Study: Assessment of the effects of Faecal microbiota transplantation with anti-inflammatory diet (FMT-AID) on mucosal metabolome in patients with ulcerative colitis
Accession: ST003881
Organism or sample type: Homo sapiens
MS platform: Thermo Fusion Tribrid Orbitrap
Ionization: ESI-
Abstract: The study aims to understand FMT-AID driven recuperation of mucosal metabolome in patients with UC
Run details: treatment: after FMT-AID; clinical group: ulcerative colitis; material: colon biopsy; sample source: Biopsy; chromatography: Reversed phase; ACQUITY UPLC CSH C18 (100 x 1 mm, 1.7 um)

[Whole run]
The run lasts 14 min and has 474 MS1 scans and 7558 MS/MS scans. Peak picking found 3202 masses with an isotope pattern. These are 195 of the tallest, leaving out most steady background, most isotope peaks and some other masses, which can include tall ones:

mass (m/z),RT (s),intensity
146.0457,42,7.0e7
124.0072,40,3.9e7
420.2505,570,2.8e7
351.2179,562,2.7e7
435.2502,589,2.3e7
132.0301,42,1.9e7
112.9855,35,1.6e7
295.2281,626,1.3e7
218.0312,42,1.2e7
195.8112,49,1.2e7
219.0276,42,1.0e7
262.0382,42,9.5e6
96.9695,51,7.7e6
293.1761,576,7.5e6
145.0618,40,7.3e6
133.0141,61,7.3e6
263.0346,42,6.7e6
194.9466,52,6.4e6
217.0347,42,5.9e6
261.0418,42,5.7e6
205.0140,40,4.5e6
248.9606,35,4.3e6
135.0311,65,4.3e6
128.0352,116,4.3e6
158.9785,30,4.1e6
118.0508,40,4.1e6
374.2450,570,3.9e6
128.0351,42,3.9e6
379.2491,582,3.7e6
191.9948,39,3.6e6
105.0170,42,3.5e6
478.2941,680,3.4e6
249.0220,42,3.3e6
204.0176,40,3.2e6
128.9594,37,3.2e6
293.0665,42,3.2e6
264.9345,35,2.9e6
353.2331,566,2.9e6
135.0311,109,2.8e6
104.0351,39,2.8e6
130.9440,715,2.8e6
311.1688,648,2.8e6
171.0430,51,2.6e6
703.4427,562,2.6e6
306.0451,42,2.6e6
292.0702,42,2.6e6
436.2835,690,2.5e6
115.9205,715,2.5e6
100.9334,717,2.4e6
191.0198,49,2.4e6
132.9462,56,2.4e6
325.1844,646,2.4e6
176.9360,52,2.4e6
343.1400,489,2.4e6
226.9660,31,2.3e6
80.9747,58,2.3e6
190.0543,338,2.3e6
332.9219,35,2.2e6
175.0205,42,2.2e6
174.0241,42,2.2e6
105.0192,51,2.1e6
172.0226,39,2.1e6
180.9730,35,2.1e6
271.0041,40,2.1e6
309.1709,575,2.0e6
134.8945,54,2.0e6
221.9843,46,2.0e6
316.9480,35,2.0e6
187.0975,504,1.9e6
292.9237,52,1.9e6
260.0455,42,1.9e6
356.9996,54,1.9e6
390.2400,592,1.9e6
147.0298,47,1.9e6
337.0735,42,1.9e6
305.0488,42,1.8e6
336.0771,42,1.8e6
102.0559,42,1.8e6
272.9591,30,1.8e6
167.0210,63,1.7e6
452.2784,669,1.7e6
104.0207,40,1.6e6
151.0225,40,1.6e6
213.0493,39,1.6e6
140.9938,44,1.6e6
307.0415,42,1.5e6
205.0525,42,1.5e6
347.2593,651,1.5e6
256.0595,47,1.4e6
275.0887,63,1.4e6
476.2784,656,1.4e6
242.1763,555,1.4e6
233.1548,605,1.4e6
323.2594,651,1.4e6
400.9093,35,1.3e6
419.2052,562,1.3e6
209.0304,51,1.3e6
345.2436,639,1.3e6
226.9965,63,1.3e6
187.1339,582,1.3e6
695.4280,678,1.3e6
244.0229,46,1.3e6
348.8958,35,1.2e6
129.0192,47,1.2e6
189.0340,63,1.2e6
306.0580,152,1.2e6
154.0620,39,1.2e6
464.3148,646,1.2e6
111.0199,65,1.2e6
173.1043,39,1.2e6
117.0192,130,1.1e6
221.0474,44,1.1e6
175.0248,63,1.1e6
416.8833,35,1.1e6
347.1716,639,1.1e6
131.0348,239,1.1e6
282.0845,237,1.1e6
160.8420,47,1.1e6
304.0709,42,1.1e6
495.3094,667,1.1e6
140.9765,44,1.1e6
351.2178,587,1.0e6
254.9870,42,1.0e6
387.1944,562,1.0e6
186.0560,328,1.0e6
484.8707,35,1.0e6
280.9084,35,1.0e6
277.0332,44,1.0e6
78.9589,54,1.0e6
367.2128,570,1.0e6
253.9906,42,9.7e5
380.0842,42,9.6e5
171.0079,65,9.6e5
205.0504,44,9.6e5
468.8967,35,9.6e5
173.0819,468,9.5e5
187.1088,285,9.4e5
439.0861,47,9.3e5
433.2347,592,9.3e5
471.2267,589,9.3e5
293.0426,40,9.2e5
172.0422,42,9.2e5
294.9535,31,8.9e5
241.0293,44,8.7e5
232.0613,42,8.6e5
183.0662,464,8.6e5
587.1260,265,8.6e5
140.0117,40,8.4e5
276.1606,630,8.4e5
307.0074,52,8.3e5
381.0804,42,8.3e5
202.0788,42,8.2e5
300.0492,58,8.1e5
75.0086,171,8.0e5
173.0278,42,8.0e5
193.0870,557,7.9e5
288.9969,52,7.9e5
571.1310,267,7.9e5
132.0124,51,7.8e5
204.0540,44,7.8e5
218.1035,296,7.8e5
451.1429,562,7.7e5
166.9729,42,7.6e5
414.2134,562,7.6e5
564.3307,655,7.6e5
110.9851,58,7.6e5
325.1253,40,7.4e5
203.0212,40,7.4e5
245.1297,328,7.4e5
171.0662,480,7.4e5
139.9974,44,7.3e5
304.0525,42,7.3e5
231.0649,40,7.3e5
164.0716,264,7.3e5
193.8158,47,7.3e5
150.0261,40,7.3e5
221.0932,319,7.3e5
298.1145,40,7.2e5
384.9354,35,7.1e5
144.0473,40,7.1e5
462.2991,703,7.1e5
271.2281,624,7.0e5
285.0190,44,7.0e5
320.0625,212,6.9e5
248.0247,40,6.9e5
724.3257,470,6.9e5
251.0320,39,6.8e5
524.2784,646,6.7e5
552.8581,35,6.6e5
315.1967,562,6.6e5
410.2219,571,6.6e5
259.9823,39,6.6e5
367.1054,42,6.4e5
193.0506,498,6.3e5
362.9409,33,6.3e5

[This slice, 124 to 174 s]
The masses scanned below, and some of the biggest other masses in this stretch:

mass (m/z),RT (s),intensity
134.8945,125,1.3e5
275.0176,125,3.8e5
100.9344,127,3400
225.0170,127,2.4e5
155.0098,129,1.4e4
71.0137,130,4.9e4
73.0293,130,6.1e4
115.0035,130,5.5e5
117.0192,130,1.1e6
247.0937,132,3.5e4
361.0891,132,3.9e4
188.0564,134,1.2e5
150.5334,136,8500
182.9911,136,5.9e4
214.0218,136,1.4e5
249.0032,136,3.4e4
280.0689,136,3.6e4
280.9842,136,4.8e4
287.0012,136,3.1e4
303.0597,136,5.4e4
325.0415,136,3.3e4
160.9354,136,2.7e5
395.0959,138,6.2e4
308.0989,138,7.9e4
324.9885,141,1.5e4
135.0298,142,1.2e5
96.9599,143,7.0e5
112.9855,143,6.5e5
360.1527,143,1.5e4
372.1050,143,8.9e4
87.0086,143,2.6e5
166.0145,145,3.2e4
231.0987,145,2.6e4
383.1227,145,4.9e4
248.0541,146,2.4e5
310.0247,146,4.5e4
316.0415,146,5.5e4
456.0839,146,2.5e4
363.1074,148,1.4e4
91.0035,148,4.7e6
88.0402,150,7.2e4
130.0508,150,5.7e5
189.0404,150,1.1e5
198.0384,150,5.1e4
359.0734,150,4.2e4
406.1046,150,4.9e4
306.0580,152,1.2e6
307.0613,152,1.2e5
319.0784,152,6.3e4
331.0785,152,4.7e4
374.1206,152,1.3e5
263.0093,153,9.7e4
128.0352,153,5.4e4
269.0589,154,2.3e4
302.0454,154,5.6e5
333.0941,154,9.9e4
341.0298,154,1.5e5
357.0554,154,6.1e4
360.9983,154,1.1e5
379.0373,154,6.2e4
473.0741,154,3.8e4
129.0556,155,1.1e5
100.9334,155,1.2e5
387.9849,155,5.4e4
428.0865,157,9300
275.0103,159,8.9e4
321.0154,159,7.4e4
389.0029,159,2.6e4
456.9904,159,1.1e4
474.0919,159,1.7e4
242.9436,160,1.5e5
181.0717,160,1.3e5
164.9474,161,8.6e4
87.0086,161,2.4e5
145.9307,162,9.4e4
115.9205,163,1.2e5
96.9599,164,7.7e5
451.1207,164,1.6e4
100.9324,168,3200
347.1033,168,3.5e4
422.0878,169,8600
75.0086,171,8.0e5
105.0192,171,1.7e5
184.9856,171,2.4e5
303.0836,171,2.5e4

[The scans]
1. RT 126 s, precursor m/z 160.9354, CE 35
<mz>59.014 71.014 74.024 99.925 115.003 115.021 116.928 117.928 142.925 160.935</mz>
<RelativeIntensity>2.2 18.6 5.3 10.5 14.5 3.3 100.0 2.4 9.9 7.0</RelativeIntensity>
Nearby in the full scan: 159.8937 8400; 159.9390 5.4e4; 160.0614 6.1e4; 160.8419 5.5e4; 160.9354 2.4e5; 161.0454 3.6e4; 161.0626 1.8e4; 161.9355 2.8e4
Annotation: Likely iron adduct ion: FeCH3N3OS-.

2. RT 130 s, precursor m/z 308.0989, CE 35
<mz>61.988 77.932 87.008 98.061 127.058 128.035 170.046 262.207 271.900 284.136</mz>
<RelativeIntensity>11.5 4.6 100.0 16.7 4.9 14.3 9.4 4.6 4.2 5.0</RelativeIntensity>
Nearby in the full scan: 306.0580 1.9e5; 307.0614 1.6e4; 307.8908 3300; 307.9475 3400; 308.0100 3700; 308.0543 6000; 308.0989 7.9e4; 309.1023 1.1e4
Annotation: The ion is C11H18NO9-. Class: Organooxygen compounds.
Fragment ions: 170.046: C7H8NO4-; 128.035: C5H6NO3-; 98.061: C5H8NO-; 87.008: C3H3O3-

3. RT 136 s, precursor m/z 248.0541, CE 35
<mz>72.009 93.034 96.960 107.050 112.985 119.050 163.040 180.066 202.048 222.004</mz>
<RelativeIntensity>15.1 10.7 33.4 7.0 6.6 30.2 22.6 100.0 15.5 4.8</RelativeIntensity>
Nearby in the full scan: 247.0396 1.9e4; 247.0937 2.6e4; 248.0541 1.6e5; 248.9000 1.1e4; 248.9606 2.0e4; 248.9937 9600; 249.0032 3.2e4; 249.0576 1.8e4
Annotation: The ion is C10H11NNaO5-. This ion alone may not settle the call.
Fragment ions: 202.048: C9H9NNaO3-; 180.066: C9H10NO3-; 163.040: C9H7O3-; 119.050: C8H7O-; 112.985: C2H2NaO4-; 107.050: C7H7O-; 93.034: C6H5O-; 72.009: C2H2NO2-

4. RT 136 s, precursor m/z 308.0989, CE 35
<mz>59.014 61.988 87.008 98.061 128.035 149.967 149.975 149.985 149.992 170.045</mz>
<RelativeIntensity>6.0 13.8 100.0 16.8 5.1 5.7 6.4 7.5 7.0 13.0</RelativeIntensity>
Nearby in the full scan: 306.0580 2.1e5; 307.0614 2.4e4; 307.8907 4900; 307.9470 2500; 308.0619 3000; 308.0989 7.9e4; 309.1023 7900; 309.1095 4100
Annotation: The ion is C11H18NO9-. Class: Organooxygen compounds.
Fragment ions: 170.045: C7H8NO4-; 149.967: C2NO7-; 128.035: C5H6NO3-; 98.061: C5H8NO-; 87.008: C3H3O3-; 59.014: C2H3O2-

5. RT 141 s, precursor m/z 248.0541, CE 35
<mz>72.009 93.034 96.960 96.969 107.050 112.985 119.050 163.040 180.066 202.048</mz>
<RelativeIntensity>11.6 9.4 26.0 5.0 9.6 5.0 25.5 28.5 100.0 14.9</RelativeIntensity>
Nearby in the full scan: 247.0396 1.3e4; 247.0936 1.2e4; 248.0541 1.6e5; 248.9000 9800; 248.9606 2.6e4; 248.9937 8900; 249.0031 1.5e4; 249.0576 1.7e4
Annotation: The ion is C10H11NNaO5-. Class: Carboxylic acids and derivatives. This ion alone may not settle the call.
Fragment ions: 202.048: C9H9NNaO3-; 180.066: C9H10NO3-; 163.040: C9H7O3-; 119.050: C8H7O-; 112.985: C2H2NaO4-; 107.050: C7H7O-; 93.034: C6H5O-; 72.009: C2H2NO2-

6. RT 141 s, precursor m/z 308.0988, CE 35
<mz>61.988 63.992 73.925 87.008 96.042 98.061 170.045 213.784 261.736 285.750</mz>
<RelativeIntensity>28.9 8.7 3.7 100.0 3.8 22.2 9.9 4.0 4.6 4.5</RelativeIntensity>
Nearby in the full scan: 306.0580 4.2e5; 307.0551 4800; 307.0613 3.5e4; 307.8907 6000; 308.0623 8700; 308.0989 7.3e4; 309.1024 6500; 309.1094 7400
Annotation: The ion is C11H18NO9-. Class: Organooxygen compounds.
Fragment ions: 170.045: C7H8NO4-; 98.061: C5H8NO-; 87.008: C3H3O3-

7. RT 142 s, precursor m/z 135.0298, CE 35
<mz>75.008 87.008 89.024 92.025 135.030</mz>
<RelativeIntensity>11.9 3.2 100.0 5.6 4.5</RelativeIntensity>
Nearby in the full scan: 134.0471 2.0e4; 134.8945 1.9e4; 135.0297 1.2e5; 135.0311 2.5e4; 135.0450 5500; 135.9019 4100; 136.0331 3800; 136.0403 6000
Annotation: The ion is C4H7O5-. Possibly formed in the source.
Fragment ions: 135.030: precursor; 89.024: C3H5O3-; 75.008: C2H3O3-

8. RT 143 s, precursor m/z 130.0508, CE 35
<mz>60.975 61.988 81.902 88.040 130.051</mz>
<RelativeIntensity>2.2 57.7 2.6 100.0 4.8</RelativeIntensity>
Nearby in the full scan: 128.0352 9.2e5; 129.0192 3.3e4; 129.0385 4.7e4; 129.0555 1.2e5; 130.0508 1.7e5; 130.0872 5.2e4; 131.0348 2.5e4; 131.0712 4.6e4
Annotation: The ion is C5H8NO3-. Class: Carboxylic acids and derivatives.
Fragment ions: 130.051: precursor; 88.040: C3H6NO2-

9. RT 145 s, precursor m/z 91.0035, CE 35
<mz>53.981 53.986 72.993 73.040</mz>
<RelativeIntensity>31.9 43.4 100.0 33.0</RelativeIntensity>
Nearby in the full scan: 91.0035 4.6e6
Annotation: Ion formula probably C2H3O4-. A better scan would help confirm this. Some main peaks are unassigned, so the spectrum may be mixed.

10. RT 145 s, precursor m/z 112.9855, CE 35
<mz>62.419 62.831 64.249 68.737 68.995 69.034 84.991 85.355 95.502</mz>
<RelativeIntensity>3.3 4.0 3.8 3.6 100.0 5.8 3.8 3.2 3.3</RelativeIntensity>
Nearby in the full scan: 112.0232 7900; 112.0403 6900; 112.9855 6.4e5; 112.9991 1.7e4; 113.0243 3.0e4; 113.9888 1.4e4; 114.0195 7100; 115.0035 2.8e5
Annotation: [M-H]- of C2HF3O2, probably Trifluoroacetic acid, O=C(O)C(F)(F)F. Class: Carboxylic acids and derivatives.
Fragment ions: 68.995: CF3-
Candidates for C2HF3O2 [M-H]-, with the chance of each: Trifluoroacetic acid, O=C(O)C(F)(F)F 0.81; not listed 0.19

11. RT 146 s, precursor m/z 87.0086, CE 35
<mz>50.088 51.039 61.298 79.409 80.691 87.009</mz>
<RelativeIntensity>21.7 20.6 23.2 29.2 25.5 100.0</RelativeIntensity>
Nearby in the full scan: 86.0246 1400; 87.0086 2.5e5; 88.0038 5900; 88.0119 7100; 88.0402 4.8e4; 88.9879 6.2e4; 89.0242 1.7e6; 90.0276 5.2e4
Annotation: Ion formula probably C3H3O3-. A better scan would help confirm this.

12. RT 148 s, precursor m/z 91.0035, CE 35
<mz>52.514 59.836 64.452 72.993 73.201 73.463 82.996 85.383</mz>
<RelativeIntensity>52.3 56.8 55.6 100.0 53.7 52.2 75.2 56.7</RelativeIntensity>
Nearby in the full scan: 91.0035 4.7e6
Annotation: Ion formula probably C2H3O4-. A better scan would help confirm this. Some main peaks are unassigned, so the spectrum may be mixed.

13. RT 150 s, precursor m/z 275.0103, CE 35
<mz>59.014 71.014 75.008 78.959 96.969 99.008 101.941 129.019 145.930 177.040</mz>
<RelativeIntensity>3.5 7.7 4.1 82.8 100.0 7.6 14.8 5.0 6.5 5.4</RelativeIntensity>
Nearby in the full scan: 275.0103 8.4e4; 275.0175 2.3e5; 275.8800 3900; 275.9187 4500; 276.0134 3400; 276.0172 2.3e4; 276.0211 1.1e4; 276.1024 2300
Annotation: Likely inorganic or metal-containing ion. The spectrum may be mixed.

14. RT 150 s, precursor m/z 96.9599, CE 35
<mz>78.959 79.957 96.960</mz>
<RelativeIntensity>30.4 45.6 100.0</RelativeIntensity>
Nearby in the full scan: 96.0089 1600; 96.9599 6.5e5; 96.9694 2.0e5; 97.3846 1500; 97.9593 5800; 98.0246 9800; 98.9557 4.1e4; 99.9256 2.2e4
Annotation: The ion is HO4S-. Possibly formed in the source.

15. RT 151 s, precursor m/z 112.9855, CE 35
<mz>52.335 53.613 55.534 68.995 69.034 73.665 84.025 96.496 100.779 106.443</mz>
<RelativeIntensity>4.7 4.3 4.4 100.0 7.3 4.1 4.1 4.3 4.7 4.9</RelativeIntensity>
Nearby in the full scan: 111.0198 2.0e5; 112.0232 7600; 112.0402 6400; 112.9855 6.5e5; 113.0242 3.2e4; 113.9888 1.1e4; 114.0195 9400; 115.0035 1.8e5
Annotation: Tentatively Trifluoroacetic acid, O=C(O)C(F)(F)F (C2HF3O2, [M-H]-).
Fragment ions: 68.995: CF3-
Candidates for C2HF3O2 [M-H]-, with the chance of each: Trifluoroacetic acid, O=C(O)C(F)(F)F 0.67; not listed 0.33

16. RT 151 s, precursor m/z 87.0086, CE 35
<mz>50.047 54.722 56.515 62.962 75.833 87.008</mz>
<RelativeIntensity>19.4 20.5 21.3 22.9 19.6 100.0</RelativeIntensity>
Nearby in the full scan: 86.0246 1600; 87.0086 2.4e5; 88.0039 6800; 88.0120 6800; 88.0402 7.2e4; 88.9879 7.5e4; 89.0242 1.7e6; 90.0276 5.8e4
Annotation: Ion formula probably C3H3O3-. A better scan would help confirm this. Some main peaks are unassigned, so the spectrum may be mixed.

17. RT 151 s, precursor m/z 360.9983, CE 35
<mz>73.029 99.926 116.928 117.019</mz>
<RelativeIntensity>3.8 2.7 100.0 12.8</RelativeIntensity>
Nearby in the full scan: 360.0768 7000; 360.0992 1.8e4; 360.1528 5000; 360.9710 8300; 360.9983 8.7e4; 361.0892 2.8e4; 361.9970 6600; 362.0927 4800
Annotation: Likely inorganic or metal-containing ion.

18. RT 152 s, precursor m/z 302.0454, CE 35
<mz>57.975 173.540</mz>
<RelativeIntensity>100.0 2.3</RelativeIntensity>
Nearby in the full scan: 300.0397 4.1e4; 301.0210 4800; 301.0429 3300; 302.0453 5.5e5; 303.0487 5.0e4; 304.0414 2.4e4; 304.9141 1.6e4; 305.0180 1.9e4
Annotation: Ion formula probably C10H12N3O6S-. A better scan would help confirm this.
Fragment ions: 57.975: CNS-

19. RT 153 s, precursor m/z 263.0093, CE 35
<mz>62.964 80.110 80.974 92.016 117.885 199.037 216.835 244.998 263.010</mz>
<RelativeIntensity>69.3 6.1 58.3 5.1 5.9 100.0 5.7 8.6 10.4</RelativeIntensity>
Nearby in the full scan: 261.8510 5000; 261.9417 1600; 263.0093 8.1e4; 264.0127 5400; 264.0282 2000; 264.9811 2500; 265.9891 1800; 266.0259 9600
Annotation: Ion formula probably C5H13O8P2-.
Fragment ions: 263.010: precursor; 244.998: C5H11O7P2-; 80.974: H2O3P-

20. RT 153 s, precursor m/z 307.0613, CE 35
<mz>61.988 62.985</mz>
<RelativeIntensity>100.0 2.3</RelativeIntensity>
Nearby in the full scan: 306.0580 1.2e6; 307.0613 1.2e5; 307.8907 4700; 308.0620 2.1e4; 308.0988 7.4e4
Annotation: Likely inorganic or metal-containing ion. A better scan would help confirm this.

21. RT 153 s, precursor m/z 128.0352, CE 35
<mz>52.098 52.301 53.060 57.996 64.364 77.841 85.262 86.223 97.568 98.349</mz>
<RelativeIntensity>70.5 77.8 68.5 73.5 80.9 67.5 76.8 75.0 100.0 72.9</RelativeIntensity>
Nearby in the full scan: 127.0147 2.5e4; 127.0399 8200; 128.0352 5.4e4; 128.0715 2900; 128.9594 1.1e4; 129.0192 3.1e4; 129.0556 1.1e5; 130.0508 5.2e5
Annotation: Ion formula probably C5H6NO3-. A better scan would help confirm this. Some main peaks are unassigned, so the spectrum may be mixed.

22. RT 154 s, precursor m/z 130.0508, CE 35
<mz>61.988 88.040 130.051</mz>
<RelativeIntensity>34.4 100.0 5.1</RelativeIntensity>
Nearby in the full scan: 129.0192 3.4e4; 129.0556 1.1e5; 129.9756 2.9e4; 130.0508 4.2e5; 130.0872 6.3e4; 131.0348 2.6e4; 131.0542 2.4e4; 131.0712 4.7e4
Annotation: Ion formula probably C5H8NO3-.
Fragment ions: 130.051: precursor; 88.040: C3H6NO2-

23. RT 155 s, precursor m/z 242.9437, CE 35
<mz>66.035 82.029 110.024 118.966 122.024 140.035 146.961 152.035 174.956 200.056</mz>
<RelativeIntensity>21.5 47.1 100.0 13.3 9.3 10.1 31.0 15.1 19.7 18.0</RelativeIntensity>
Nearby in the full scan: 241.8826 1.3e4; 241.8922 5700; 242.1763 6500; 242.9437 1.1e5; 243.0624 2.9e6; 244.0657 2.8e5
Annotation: Unassigned. The spectrum may be mixed.

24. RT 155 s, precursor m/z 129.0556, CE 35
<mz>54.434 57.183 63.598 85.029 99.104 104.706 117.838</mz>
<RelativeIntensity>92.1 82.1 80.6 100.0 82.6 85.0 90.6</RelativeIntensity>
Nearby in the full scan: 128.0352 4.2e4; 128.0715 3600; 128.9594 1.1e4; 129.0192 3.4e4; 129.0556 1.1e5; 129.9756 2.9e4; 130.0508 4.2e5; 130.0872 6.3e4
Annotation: Ion formula probably C6H9O3-. Some main peaks are unassigned, so the spectrum may be mixed.

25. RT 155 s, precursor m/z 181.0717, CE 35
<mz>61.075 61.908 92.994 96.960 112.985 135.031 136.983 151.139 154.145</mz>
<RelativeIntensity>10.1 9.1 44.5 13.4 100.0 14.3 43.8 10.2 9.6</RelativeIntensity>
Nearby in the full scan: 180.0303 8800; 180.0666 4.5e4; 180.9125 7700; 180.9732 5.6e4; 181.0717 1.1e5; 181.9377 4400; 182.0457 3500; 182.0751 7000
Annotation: Ion formula probably C6H13O6-. Some main peaks are unassigned, so the spectrum may be mixed.

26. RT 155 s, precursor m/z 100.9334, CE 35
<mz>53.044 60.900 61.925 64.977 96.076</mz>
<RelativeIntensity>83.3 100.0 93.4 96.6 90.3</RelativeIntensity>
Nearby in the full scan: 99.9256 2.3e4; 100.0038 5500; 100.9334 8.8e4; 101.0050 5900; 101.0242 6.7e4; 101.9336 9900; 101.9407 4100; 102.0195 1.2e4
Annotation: Likely inorganic or metal-containing ion.

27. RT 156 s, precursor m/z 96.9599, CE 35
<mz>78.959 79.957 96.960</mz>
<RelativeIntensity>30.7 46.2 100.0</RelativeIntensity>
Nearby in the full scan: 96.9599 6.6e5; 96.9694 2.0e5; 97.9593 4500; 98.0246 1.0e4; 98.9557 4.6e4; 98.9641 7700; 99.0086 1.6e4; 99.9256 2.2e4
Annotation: The ion is HO4S-. Possibly formed in the source.

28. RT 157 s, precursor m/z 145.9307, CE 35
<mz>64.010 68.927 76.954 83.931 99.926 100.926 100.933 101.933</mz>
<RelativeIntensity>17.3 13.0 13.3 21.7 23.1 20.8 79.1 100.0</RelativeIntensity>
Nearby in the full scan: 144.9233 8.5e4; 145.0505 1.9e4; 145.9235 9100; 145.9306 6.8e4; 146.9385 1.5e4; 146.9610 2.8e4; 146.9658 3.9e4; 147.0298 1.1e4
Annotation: Likely inorganic or metal-containing ion.

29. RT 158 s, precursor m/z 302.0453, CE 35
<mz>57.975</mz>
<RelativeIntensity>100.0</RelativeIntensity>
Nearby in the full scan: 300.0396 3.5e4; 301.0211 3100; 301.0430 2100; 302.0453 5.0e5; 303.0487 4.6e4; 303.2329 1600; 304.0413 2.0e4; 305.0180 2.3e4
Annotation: Ion formula probably C10H12N3O6S-. A better scan would help confirm this.
Fragment ions: 57.975: CNS-

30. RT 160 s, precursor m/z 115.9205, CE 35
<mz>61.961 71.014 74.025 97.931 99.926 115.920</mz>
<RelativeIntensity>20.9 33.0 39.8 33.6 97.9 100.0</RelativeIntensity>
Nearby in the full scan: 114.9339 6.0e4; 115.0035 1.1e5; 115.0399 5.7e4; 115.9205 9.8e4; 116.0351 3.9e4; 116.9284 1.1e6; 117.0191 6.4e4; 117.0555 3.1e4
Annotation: Likely inorganic or metal-containing ion.

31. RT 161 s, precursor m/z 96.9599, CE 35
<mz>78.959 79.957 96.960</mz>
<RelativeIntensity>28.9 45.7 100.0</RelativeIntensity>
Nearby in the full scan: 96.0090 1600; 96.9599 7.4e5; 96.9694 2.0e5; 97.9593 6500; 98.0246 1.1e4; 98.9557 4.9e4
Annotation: The ion is HO4S-. Possibly formed in the source.

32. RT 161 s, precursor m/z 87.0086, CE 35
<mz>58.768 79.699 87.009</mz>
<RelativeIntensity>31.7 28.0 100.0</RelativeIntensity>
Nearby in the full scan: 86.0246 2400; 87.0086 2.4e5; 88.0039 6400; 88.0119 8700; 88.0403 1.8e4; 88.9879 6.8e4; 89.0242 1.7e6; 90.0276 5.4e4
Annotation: The ion is C3H3O3-. Possibly formed in the source.

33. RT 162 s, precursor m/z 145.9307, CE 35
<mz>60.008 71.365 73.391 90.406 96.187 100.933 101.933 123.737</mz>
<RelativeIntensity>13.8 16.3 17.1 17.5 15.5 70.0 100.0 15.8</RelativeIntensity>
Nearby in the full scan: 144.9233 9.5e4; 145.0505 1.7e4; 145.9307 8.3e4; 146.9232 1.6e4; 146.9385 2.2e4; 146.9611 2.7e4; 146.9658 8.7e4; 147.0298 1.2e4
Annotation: Likely inorganic or metal-containing ion. A better scan would help confirm this.

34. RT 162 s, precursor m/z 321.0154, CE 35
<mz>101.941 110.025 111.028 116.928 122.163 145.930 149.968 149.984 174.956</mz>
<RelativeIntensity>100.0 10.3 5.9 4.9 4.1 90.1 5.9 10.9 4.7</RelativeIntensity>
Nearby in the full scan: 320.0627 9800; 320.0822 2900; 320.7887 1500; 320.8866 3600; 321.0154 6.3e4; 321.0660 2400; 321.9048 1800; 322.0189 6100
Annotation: Likely inorganic or metal-containing ion.

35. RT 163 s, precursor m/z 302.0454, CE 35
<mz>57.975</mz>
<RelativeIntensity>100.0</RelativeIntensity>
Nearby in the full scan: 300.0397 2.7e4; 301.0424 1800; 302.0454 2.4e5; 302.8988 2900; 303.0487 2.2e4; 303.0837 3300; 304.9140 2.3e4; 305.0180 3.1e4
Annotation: Ion formula probably C10H12N3O6S-. A better scan would help confirm this.
Fragment ions: 57.975: CNS-

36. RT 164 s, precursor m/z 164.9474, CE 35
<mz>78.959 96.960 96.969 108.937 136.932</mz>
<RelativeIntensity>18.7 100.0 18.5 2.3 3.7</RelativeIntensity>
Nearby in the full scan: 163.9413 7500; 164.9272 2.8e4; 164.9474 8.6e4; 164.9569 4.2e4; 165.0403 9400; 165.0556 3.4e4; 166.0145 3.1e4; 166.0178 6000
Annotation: Likely inorganic or metal-containing ion. The spectrum may be mixed.

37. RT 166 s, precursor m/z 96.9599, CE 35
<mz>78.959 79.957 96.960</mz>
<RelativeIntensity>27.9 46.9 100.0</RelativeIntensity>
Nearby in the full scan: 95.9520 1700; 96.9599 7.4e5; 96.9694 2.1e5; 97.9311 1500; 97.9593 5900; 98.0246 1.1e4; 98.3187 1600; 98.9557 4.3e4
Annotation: Ion formula probably HO4S-. Possibly formed in the source.

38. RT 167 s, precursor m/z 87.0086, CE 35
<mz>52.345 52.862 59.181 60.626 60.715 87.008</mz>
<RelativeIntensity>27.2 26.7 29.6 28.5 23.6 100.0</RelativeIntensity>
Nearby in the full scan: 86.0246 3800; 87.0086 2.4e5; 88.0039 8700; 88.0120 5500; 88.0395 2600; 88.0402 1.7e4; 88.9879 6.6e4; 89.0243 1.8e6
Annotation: The ion is C3H3O3-. Possibly formed in the source. Some main peaks are unassigned, so the spectrum may be mixed.

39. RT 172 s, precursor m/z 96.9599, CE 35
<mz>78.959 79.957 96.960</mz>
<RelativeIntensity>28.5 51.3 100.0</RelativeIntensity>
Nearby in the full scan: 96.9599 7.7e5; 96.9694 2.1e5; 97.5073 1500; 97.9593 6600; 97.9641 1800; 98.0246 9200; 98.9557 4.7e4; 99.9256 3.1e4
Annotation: The ion is HO4S-. Possibly formed in the source.

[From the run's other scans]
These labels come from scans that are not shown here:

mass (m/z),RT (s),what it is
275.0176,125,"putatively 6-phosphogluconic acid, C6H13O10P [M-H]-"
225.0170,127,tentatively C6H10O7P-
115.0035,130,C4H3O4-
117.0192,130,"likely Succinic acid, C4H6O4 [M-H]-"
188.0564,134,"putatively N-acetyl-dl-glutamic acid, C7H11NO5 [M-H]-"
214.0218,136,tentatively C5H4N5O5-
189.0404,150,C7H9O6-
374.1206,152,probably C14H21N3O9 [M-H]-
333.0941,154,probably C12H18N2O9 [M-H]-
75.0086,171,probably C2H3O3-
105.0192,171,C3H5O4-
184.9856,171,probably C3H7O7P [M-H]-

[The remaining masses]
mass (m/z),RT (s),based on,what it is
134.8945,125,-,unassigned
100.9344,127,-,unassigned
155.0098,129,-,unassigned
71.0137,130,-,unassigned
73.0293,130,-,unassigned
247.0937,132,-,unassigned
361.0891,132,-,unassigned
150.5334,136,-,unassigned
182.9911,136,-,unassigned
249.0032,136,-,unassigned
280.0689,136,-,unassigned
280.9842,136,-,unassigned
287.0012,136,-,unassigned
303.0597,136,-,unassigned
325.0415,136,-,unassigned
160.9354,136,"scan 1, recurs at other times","probably an iron adduct ion (perhaps background, or a peak's tail)"
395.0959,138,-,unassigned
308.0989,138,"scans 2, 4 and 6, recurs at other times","C11H18NO9- (perhaps background, or a peak's tail)"
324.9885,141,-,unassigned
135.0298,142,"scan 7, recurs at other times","C4H7O5- (perhaps background, or a peak's tail)"
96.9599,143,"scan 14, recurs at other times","probably HO4S- (perhaps background, or a peak's tail)"
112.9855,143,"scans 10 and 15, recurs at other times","likely Trifluoroacetic acid, C2HF3O2 [M-H]-, usually a lab contaminant (perhaps background, or a peak's tail)"
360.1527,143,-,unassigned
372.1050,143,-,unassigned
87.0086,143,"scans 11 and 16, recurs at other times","tentatively C3H3O3- (perhaps background, or a peak's tail)"
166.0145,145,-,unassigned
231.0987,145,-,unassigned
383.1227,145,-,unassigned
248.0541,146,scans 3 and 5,probably C10H11NNaO5-
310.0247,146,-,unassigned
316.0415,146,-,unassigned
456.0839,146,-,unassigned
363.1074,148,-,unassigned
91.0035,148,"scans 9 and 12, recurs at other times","tentatively C2H3O4- (the spectrum may be mixed) (perhaps background, or a peak's tail)"
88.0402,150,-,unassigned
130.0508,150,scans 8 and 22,C5H8NO3-
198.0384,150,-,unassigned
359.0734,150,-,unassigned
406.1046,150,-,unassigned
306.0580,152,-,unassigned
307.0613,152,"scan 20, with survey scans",probably an isotope peak of 306.0580
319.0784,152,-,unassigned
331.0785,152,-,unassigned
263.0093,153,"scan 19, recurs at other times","tentatively C5H13O8P2- (perhaps background, or a peak's tail)"
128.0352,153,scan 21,tentatively C5H6NO3- (the spectrum may be mixed)
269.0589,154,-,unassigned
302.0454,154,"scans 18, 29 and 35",tentatively C10H12N3O6S-
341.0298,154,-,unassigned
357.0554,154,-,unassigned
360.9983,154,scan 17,probably an inorganic or metal-containing ion
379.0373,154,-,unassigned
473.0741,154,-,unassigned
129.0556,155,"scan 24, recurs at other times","tentatively C6H9O3- (the spectrum may be mixed) (perhaps background, or a peak's tail)"
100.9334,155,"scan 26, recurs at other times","probably an inorganic or metal-containing ion (perhaps background, or a peak's tail)"
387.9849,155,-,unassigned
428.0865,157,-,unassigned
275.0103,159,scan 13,probably an inorganic or metal-containing ion
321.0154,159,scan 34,probably an inorganic or metal-containing ion
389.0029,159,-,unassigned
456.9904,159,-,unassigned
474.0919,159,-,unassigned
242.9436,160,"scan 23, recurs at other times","unassigned (perhaps background, or a peak's tail)"
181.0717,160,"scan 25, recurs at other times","tentatively C6H13O6- (the spectrum may be mixed) (perhaps background, or a peak's tail)"
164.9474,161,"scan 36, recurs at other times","probably an inorganic or metal-containing ion (perhaps background, or a peak's tail)"
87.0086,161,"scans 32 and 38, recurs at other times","probably C3H3O3- (perhaps background, or a peak's tail)"
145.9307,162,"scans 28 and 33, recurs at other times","probably an inorganic or metal-containing ion (perhaps background, or a peak's tail)"
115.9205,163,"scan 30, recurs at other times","probably an inorganic or metal-containing ion (perhaps background, or a peak's tail)"
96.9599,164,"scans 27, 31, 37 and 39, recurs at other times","probably HO4S- (perhaps background, or a peak's tail)"
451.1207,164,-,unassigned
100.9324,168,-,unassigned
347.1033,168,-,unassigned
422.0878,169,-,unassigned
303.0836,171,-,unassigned